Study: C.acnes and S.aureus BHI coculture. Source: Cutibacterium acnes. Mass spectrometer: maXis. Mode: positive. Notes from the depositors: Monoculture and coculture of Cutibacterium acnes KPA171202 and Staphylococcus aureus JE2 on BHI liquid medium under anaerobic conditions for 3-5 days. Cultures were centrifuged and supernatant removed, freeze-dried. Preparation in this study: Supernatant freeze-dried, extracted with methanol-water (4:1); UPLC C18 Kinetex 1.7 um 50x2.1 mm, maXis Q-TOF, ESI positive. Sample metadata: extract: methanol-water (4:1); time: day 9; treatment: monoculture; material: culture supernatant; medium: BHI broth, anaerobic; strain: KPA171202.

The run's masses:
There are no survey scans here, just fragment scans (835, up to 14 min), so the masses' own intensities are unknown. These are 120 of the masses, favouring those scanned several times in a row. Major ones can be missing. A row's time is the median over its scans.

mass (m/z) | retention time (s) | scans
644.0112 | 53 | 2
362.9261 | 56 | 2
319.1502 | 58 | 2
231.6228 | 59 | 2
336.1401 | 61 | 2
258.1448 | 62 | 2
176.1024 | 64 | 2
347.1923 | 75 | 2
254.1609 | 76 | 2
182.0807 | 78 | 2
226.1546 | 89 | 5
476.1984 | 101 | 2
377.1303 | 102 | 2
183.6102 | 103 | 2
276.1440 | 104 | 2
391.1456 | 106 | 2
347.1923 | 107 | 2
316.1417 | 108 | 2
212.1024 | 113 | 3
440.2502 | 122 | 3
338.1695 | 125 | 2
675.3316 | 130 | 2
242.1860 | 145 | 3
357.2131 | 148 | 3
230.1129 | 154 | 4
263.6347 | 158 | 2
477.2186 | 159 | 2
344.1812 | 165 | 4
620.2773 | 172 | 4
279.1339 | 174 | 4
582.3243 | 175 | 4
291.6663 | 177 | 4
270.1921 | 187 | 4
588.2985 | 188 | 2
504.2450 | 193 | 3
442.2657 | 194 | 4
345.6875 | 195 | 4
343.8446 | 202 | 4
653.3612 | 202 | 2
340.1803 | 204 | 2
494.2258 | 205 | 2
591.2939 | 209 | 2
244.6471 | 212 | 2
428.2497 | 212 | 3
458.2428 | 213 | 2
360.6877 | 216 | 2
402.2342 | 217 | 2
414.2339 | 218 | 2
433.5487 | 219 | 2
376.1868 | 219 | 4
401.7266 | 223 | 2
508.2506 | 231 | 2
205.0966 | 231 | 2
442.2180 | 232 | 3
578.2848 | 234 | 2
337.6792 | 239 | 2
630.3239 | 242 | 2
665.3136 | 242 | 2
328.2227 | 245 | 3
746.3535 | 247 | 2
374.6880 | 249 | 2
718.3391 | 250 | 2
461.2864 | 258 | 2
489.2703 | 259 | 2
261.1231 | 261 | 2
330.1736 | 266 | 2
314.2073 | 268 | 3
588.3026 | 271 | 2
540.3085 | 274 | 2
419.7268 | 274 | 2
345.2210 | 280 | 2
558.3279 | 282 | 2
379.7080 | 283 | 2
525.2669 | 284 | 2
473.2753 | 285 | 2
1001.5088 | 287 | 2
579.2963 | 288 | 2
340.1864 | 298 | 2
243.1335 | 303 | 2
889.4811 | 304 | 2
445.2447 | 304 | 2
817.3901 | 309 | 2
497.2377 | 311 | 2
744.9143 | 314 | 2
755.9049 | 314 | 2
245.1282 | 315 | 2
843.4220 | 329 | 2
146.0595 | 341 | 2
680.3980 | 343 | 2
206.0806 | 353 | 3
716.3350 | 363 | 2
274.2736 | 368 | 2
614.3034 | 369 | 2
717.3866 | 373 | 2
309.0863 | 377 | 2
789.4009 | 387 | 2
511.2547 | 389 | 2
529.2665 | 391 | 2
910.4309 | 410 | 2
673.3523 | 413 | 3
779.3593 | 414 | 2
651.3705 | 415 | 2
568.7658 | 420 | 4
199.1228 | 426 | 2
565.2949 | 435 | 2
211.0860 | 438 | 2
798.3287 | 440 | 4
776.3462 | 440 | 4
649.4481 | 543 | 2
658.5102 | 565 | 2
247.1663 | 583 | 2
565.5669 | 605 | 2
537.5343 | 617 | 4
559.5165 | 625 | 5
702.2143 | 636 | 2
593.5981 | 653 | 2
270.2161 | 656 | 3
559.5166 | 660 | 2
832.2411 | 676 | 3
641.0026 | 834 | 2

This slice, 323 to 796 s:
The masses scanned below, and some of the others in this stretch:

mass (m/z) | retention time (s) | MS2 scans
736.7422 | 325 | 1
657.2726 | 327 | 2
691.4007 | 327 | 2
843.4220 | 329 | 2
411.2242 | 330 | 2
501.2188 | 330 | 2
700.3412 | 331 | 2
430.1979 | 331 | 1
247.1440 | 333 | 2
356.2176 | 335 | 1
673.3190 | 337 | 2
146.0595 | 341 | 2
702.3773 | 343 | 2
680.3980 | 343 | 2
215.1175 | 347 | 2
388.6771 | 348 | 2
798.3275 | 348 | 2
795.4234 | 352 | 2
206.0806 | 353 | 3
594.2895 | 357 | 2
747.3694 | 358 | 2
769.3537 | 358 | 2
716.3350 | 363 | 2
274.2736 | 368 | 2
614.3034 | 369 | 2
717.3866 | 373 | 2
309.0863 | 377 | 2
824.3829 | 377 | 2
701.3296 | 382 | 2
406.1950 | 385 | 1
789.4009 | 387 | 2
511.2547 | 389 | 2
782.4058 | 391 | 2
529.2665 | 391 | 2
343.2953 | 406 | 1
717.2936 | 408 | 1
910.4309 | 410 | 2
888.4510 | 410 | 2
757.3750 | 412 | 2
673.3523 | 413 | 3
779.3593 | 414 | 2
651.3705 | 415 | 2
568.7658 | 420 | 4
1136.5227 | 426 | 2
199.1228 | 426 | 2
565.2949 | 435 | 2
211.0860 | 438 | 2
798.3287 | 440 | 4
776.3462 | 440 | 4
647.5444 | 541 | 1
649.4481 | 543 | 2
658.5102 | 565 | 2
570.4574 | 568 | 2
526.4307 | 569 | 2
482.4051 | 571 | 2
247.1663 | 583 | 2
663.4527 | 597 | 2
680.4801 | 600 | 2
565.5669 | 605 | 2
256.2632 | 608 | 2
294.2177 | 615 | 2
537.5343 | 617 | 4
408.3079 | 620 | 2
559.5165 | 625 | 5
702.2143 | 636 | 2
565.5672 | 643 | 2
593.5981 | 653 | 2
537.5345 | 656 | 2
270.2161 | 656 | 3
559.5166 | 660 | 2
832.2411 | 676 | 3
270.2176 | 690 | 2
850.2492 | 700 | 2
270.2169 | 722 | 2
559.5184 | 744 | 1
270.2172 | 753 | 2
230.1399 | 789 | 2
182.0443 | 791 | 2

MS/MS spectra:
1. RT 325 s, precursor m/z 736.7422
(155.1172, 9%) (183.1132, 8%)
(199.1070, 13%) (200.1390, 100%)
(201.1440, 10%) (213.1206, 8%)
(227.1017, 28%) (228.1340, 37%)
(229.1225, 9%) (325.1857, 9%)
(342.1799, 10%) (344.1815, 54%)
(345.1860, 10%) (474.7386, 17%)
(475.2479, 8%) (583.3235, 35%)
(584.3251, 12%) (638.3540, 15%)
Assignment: Low-mass fragments fit 155.1172 C8H15N2O+.

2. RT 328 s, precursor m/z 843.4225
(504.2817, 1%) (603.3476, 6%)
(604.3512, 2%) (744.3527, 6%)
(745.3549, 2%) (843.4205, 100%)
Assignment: Ion C38H60N8NaO12+, likely [M+Na]+ of C38H60N8O12; structure open. This ion alone may not settle the call. Estimated probability 0.87.
Annotated peaks:
- m/z 744.3527 C35H50N7O11+
- m/z 843.4205 C38H60N8NaO12+ (precursor)

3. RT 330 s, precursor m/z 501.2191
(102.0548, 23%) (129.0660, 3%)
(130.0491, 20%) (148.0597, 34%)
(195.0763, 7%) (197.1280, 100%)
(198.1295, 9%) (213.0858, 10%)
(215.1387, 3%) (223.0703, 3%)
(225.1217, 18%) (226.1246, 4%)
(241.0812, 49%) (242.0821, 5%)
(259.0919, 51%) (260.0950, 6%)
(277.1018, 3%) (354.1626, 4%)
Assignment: Ion C21H33N4O10+, likely [M+H]+ of C21H32N4O10; structure open. Estimated probability 0.89. Likely class: Polypeptides.
Ranked candidates for C21H32N4O10 [M+H]+:
- CC(C)CC(NC(=O)C1CCC(=O)N1)C(=O)NC(CCC(=O)O)C(=O)NC(CCC(=O)O)C(=O)O (in silico), p=8%
- CCC(C)C(NC(=O)C1CCC(=O)N1)C(=O)NC(CCC(=O)O)C(=O)NC(CCC(=O)O)C(=O)O (in silico), p=7%
- none of these, p=85%
Annotated peaks:
- m/z 102.0548 C4H8NO2+
- m/z 130.0491 C5H8NO3+
- m/z 148.0597 C5H10NO4+
- m/z 197.1280 C10H17N2O2+
- m/z 213.0858 C9H13N2O4+
- m/z 225.1217 C11H17N2O3+
- m/z 241.0812 C10H13N2O5+
- m/z 259.0919 C10H15N2O6+

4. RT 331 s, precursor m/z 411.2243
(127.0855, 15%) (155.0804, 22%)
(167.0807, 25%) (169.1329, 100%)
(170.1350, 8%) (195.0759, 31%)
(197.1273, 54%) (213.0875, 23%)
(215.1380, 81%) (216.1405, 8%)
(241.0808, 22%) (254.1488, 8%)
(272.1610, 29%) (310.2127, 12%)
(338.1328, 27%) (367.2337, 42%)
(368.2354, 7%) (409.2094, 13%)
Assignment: Neutral losses: CO2 to 367.2337. Low-mass fragments fit 169.1329 C9H17N2O+, 167.0807 C8H11N2O2+, 155.0804 C7H11N2O2+.

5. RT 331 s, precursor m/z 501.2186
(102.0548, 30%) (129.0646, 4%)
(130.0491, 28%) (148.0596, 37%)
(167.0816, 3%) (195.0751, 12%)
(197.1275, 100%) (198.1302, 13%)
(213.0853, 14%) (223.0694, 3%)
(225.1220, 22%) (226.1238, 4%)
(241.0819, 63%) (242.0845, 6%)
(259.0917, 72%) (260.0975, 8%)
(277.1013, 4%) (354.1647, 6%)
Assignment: Ion C21H33N4O10+, likely [M+H]+ of C21H32N4O10; structure open. Estimated probability 0.89. Likely class: Polypeptides.
Ranked candidates for C21H32N4O10 [M+H]+:
- CC(C)CC(NC(=O)C1CCC(=O)N1)C(=O)NC(CCC(=O)O)C(=O)NC(CCC(=O)O)C(=O)O (in silico), p=8%
- CCC(C)C(NC(=O)C1CCC(=O)N1)C(=O)NC(CCC(=O)O)C(=O)NC(CCC(=O)O)C(=O)O (in silico), p=7%
- none of these, p=85%
Annotated peaks:
- m/z 102.0548 C4H8NO2+
- m/z 130.0491 C5H8NO3+
- m/z 148.0596 C5H10NO4+
- m/z 195.0751 C9H11N2O3+
- m/z 197.1275 C10H17N2O2+
- m/z 213.0853 C9H13N2O4+
- m/z 225.1220 C11H17N2O3+
- m/z 259.0917 C10H15N2O6+
- m/z 277.1013 C10H17N2O7+
- m/z 354.1647 C16H24N3O6+ loss of C5H9NO4

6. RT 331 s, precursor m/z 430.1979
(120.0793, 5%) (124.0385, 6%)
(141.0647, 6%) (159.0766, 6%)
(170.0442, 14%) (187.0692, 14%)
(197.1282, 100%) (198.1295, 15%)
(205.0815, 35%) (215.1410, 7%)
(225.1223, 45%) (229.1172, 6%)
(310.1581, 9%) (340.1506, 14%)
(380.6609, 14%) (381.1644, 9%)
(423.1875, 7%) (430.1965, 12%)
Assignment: Low-mass fragments fit 141.0647 C6H9N2O2+, 124.0385 C6H6NO2+, 120.0793 C8H10N+.

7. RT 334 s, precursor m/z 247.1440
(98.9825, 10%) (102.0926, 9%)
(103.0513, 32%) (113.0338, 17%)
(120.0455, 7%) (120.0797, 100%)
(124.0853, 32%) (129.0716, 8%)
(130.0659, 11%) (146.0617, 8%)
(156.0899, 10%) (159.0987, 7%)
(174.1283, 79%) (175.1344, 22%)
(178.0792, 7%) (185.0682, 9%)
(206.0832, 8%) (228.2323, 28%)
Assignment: Best ion formula, uncertain: C14H19N2O2+.

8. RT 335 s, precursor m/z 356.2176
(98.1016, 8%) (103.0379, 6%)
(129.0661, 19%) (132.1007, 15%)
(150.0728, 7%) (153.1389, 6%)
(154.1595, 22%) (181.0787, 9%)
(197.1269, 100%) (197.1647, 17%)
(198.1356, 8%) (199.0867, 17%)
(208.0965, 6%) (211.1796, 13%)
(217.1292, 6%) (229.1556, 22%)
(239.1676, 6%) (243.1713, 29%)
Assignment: Best ion formula, uncertain: C17H30N3O5+. Estimated probability 0.66.
Annotated peaks:
- m/z 103.0379 C4H7O3+
- m/z 132.1007 C6H14NO2+
- m/z 197.1269 C10H17N2O2+ loss of C7H13NO3
- m/z 208.0965 C11H14NO3+ loss of C6H16N2O2
- m/z 211.1796 C12H23N2O+ loss of C5H7NO4
- m/z 229.1556 C14H19N3+•
- m/z 243.1713 C15H21N3+•

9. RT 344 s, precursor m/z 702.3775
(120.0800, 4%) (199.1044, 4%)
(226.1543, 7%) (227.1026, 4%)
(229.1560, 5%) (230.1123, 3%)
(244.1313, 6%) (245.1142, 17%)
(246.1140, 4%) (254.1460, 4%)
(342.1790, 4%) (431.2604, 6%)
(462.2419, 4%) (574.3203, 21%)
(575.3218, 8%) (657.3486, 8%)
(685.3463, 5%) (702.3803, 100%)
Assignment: Neutral losses: NH3 to 685.3463. Low-mass fragments fit 120.0800 C8H10N+.

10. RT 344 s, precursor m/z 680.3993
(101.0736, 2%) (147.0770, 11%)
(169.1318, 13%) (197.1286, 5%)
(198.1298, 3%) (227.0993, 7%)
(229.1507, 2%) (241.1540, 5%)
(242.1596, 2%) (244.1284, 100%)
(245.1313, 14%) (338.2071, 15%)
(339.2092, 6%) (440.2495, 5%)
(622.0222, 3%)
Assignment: Ion C32H54N7O9+, likely [M+H]+ of C32H53N7O9; structure open. Estimated probability 0.80.
Annotated peaks:
- m/z 169.1318 C9H17N2O+
- m/z 241.1540 C12H21N2O3+
- m/z 338.2071 C18H24N7+

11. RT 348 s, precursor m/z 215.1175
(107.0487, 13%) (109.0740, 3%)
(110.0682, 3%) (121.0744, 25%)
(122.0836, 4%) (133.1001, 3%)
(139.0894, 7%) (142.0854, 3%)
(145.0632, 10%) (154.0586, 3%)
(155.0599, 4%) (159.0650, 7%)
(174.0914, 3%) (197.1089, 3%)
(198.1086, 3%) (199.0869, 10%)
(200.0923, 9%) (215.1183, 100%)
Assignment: Low-mass fragments fit 155.0599 C10H7N2+, 133.1001 C10H13+, 107.0487 C7H7O+.

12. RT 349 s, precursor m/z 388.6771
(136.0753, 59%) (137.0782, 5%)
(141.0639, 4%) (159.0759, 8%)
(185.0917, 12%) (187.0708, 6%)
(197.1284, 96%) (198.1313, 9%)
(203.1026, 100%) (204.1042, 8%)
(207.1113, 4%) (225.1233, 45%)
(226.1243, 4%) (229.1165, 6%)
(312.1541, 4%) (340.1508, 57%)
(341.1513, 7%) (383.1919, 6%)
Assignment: Low-mass fragments fit 159.0759 C6H11N2O3+, 136.0753 C8H10NO+.

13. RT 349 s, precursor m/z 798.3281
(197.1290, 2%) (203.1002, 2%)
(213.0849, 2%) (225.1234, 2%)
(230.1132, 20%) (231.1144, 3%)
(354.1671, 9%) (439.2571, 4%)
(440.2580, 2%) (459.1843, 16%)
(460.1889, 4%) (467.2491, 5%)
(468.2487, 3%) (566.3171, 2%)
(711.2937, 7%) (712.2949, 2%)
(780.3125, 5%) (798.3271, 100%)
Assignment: Ion C35H49N7NaO13+, likely [M+Na]+ of C35H49N7O13; structure open. This ion alone may not settle the call. Estimated probability 0.85.
Annotated peaks:
- m/z 203.1002 C7H12N6Na+
- m/z 225.1234 C14H18NaO+
- m/z 780.3125 C35H47N7NaO12+ loss of H2O
- m/z 798.3271 C35H49N7NaO13+ (precursor)

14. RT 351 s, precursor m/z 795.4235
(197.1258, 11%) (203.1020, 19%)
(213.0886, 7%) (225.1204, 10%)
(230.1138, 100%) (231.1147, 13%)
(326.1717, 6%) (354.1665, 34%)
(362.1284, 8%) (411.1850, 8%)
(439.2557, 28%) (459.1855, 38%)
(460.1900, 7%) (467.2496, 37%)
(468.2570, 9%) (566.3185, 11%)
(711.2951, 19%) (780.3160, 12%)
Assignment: Ion C36H59N8O12+, likely [M+H]+ of C36H58N8O12; structure open. Estimated probability 0.77.
Ranked candidates for C36H58N8O12 [M+H]+:
- CCC(C)C(NC(=O)C(CCC(=O)O)NC(=O)C(CC(C)C)NC(=O)C1CCC(=O)N1)C(=O)NC(C(=O)N1CCCC1C(=O)NC(CC(N)=O)C(=O)O)C(C)C (in silico), p=8%
- CCC(C)C(NC(=O)C1CCC(=O)N1)C(=O)NC(CCC(=O)O)C(=O)NC(C(=O)NC(C(=O)N1CCCC1C(=O)NC(CC(N)=O)C(=O)O)C(C)C)C(C)CC (in silico), p=3%
- none of these, p=89%
Annotated peaks:
- m/z 197.1258 C8H15N5O+•
- m/z 225.1204 C9H15N5O2+•
- m/z 230.1138 C10H12N7+
- m/z 459.1855 C22H27N4O7+
- m/z 566.3185 C32H44N3O6+

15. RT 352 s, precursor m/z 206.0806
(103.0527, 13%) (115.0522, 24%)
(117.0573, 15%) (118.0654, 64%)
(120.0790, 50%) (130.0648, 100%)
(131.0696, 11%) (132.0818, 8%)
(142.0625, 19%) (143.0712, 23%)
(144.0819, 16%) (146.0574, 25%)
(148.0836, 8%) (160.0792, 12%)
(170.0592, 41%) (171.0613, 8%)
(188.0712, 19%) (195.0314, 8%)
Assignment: Neutral losses: 2 H2O to 170.0592, C3H2O3 to 120.0790. Low-mass fragments fit 130.0648 C9H8N+.

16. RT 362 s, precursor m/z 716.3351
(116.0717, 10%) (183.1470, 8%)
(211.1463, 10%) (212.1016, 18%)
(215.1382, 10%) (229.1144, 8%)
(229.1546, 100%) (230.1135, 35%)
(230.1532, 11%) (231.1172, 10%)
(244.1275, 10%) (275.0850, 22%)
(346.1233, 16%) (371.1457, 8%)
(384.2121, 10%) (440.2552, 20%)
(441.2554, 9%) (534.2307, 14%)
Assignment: Ranked ion formulas (unconfirmed): C34H51N3NaO12+, score 0.36.

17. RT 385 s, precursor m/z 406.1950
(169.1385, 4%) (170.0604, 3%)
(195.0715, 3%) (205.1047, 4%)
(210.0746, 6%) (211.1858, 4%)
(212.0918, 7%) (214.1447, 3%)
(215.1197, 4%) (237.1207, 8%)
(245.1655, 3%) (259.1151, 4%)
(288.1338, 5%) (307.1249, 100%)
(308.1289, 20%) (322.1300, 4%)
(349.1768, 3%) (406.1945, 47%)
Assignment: Ion C18H29N3NaO6+, likely [M+Na]+ of C18H29N3O6; structure open. This ion alone may not settle the call. Estimated probability 0.90.
Annotated peaks:
- m/z 210.0746 C10H12NO4+ loss of C8H17N2NaO2
- m/z 259.1151 C12H19O6+ loss of C6H10N3Na
- m/z 307.1249 C13H20N2NaO5+ loss of C5H9NO
- m/z 406.1945 C18H29N3NaO6+ (precursor)

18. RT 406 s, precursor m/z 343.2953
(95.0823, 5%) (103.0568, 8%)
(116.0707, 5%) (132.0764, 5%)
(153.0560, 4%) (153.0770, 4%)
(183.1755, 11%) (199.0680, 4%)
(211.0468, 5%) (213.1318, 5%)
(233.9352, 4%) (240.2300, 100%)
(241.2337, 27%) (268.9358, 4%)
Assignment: Ion formula C19H39N2O3+; adduct and structure open. Estimated probability 0.96. Likely class: Carboxylic acids and derivatives. A better scan would help confirm this.
Annotated peaks:
- m/z 116.0707 C5H10NO2+
- m/z 240.2300 C15H30NO+ loss of C4H9NO2

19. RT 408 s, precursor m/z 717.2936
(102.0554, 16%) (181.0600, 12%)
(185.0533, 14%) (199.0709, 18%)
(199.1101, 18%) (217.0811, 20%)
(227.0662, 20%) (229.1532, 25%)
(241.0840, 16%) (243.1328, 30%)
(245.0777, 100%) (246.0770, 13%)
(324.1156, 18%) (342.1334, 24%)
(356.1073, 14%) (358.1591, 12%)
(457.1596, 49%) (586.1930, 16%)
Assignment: Ion C29H45N6O15+, likely [M+H]+ of C29H44N6O15; structure open. A better scan would help confirm this. Estimated probability 0.75.
Annotated peaks:
- m/z 181.0600 C8H9N2O3+
- m/z 185.0533 C5H7N5O3+•
- m/z 199.1101 C14H15O+
- m/z 227.0662 C10H7N6O+
- m/z 229.1532 C11H21N2O3+
- m/z 241.0840 C15H13O3+
- m/z 342.1334 C20H16N5O+
- m/z 356.1073 C14H18N3O8+
- m/z 358.1591 C15H24N3O7+
- m/z 457.1596 C11H29N4O15+
- m/z 586.1930 C23H32N5O13+ loss of C6H13NO2

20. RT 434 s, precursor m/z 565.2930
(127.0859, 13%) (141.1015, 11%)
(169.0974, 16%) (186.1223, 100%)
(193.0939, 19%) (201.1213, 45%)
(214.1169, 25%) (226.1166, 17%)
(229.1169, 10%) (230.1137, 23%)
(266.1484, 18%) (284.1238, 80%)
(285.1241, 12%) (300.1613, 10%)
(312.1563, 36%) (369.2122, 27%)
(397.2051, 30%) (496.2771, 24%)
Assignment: Low-mass fragments fit 141.1015 C7H13N2O+, 127.0859 C6H11N2O+.

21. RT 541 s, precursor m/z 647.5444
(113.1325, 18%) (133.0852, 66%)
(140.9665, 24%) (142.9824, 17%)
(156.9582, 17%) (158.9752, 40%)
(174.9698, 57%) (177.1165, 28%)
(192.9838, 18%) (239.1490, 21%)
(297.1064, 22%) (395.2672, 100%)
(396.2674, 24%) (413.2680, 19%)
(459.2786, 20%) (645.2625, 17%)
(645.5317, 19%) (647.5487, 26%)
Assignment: Low-mass fragments fit 133.0852 C6H13O3+, 113.1325 C8H17+.

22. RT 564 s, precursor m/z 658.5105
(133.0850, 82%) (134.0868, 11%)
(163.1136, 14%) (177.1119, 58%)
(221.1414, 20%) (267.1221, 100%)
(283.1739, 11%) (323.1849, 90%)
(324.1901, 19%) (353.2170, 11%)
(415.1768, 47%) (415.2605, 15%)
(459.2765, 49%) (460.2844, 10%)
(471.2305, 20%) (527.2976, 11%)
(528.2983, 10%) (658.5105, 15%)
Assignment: Best ion formula, uncertain: C33H72NO11+. Estimated probability 0.58.
Annotated peaks:
- m/z 133.0850 C6H13O3+
- m/z 177.1119 C8H17O4+
- m/z 267.1221 C14H19O5+
- m/z 283.1739 C12H27O7+
- m/z 353.2170 C19H31NO5+•
- m/z 459.2765 C20H43O11+ loss of C13H29N
- m/z 658.5105 C33H72NO11+ (precursor)

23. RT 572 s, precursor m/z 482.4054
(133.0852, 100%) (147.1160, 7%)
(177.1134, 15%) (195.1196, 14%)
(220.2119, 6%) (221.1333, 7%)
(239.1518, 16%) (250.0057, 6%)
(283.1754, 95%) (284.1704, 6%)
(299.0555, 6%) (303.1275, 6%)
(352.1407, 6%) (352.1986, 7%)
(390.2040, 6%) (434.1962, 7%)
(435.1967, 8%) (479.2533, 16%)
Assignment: Low-mass fragments fit 147.1160 C11H15+, 133.0852 C6H13O3+.

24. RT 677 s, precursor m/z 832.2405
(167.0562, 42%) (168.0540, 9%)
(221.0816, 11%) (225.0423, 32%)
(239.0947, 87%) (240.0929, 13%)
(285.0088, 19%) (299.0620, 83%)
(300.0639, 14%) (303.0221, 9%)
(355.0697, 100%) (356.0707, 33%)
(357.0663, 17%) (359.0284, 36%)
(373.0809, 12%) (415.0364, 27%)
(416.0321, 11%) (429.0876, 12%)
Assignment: Reads as siloxane background ion. Estimated probability 0.95.

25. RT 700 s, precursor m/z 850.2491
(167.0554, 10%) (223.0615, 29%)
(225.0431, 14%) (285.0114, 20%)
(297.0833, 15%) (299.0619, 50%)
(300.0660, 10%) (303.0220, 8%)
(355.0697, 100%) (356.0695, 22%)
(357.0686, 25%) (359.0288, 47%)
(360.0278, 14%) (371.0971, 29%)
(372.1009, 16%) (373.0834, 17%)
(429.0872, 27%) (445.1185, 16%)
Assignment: Reads as siloxane background ion. Estimated probability 0.95.

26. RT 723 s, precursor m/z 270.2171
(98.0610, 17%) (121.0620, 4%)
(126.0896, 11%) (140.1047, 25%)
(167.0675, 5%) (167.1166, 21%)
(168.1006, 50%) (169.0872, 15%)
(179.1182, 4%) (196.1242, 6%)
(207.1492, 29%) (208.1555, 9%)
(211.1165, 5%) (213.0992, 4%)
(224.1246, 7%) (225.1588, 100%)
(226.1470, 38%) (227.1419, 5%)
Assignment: Ion C14H28N3O2+, likely [M+H]+ of C14H27N3O2; structure open. A better scan would help confirm this. Estimated probability 0.84.
Annotated peaks:
- m/z 126.0896 C7H12NO+ loss of C7H16N2O
- m/z 167.1166 C9H15N2O+ loss of C5H13NO
- m/z 168.1006 C9H14NO2+ loss of C5H14N2
- m/z 225.1588 C12H21N2O2+ loss of C2H7N

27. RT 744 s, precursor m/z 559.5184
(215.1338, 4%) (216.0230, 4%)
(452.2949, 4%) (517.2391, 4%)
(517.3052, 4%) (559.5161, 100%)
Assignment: Best ion formula, uncertain: C34H68N2NaO2+. This ion alone may not settle the call.

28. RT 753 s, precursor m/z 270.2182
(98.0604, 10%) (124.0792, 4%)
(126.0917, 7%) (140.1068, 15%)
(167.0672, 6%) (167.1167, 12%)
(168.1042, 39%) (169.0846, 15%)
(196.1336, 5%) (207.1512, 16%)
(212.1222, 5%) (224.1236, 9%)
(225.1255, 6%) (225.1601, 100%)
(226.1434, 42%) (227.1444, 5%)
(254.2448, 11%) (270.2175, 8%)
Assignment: Neutral losses: C2H7N to 225.1601. Low-mass fragments fit 167.1167 C9H15N2O+, 140.1068 C8H14NO+.

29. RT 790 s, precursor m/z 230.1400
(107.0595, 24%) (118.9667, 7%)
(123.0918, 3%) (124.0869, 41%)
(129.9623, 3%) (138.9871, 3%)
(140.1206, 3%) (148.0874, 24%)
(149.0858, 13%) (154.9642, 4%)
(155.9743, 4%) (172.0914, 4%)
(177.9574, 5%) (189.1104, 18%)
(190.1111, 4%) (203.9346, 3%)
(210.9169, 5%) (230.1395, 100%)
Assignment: Best ion formula, uncertain: C12H16N5+. A better scan would help confirm this.

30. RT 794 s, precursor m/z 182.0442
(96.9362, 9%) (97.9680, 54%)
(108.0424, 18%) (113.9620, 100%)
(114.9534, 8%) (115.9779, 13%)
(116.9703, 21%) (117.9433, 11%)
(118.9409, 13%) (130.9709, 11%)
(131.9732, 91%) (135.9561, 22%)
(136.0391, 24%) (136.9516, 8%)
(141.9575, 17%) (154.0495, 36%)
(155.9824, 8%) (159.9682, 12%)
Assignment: Ion formula C8H8NO4+; adduct and structure open. A better scan would help confirm this. Much of the strong signal is not assigned to this ion.

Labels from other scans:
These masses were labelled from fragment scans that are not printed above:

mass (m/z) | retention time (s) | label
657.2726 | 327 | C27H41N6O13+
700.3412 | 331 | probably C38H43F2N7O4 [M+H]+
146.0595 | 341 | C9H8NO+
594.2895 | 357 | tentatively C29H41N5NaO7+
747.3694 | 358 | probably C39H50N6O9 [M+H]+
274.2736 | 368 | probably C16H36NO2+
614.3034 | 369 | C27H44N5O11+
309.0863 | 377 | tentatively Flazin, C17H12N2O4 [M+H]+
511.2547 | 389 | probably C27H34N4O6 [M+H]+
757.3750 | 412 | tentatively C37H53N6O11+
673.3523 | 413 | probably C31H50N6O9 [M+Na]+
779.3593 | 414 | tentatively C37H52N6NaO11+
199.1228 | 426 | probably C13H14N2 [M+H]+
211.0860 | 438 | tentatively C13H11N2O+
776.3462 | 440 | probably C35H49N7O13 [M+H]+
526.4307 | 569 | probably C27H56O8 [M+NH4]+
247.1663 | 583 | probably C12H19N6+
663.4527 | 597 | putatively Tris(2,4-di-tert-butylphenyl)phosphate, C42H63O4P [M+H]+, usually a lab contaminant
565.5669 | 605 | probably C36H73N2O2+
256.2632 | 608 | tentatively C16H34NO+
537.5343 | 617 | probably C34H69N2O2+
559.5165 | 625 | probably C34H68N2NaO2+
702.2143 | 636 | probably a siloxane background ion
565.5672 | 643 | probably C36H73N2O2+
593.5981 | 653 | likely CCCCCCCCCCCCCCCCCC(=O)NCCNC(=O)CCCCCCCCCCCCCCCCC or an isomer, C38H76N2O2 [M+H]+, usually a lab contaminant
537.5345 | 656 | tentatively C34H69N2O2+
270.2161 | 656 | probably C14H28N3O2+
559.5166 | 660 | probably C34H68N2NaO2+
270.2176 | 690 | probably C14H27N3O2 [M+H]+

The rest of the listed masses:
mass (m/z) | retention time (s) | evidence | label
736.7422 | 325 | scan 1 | unlabelled
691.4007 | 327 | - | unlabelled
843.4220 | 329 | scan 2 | probably C38H60N8O12 [M+Na]+
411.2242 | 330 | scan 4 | unlabelled
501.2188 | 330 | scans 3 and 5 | probably C21H32N4O10 [M+H]+
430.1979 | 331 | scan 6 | unlabelled
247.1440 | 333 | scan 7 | tentatively C14H19N2O2+
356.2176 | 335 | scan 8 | tentatively C17H30N3O5+
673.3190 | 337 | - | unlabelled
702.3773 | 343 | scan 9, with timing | probably [M+Na]+ of the molecule that gives 680.3980 (C32H53N7O9)
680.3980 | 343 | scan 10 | probably C32H53N7O9 [M+H]+
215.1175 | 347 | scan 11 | unlabelled
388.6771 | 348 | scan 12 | unlabelled
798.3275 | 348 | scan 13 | probably C35H49N7O13 [M+Na]+
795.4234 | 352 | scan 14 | probably C36H58N8O12 [M+H]+
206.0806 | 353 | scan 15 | unlabelled
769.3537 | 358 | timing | probably [M+Na]+ of the molecule that gives 747.3694 (C39H50N6O9)
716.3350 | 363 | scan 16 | unlabelled
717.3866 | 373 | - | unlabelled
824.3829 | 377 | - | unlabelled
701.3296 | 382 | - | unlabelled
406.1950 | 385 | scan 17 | probably C18H29N3O6 [M+Na]+
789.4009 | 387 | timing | probably [2M+Na]+ of the molecule that gives 406.1950 (C18H29N3O6)
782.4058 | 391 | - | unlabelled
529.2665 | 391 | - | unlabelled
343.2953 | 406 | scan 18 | probably C19H39N2O3+
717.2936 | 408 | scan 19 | probably C29H44N6O15 [M+H]+
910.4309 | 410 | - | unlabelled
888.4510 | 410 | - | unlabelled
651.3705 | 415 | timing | probably [M+H]+ of the molecule that gives 673.3523 (C31H50N6O9)
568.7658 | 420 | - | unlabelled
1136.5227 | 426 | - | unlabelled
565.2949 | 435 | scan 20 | unlabelled
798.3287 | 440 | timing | probably [M+Na]+ of the molecule that gives 776.3462 (C35H49N7O13)
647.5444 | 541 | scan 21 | unlabelled
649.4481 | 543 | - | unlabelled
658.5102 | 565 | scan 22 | tentatively C33H72NO11+
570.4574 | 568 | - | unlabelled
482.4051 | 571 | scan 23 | unlabelled
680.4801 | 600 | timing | probably [M+NH4]+ of the molecule that gives 663.4527 (putatively Tris(2,4-di-tert-butylphenyl)phosphate), usually a lab contaminant
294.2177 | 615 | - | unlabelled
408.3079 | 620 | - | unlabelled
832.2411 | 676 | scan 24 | probably a siloxane background ion
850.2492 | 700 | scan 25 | probably a siloxane background ion
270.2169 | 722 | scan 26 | probably C14H27N3O2 [M+H]+
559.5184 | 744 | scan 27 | tentatively C34H68N2NaO2+
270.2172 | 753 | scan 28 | unlabelled
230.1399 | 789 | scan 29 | tentatively C12H16N5+
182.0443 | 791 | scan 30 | probably C8H8NO4+ (the spectrum may be mixed)

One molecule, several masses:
- At 343 s, 2 masses probably come from one molecule, C32H53N7O9: 680.3980 [M+H]+ and 702.3773 [M+Na]+.
- At 358 s, 2 masses probably come from one molecule, C39H50N6O9: 747.3694 [M+H]+ and 769.3537 [M+Na]+.
- At 385 s, 2 masses probably come from one molecule, C18H29N3O6: 406.1950 [M+Na]+ and 789.4009 [2M+Na]+.
- At 413 s, 2 masses probably come from one molecule, C31H50N6O9: 673.3523 [M+Na]+ and 651.3705 [M+H]+.
- At 440 s, 2 masses probably come from one molecule, C35H49N7O13: 776.3462 [M+H]+ and 798.3287 [M+Na]+.
- At 597 s, 2 masses probably come from one molecule, putatively Tris(2,4-di-tert-butylphenyl)phosphate (C42H63O4P), usually a lab contaminant: 663.4527 [M+H]+ and 680.4801 [M+NH4]+.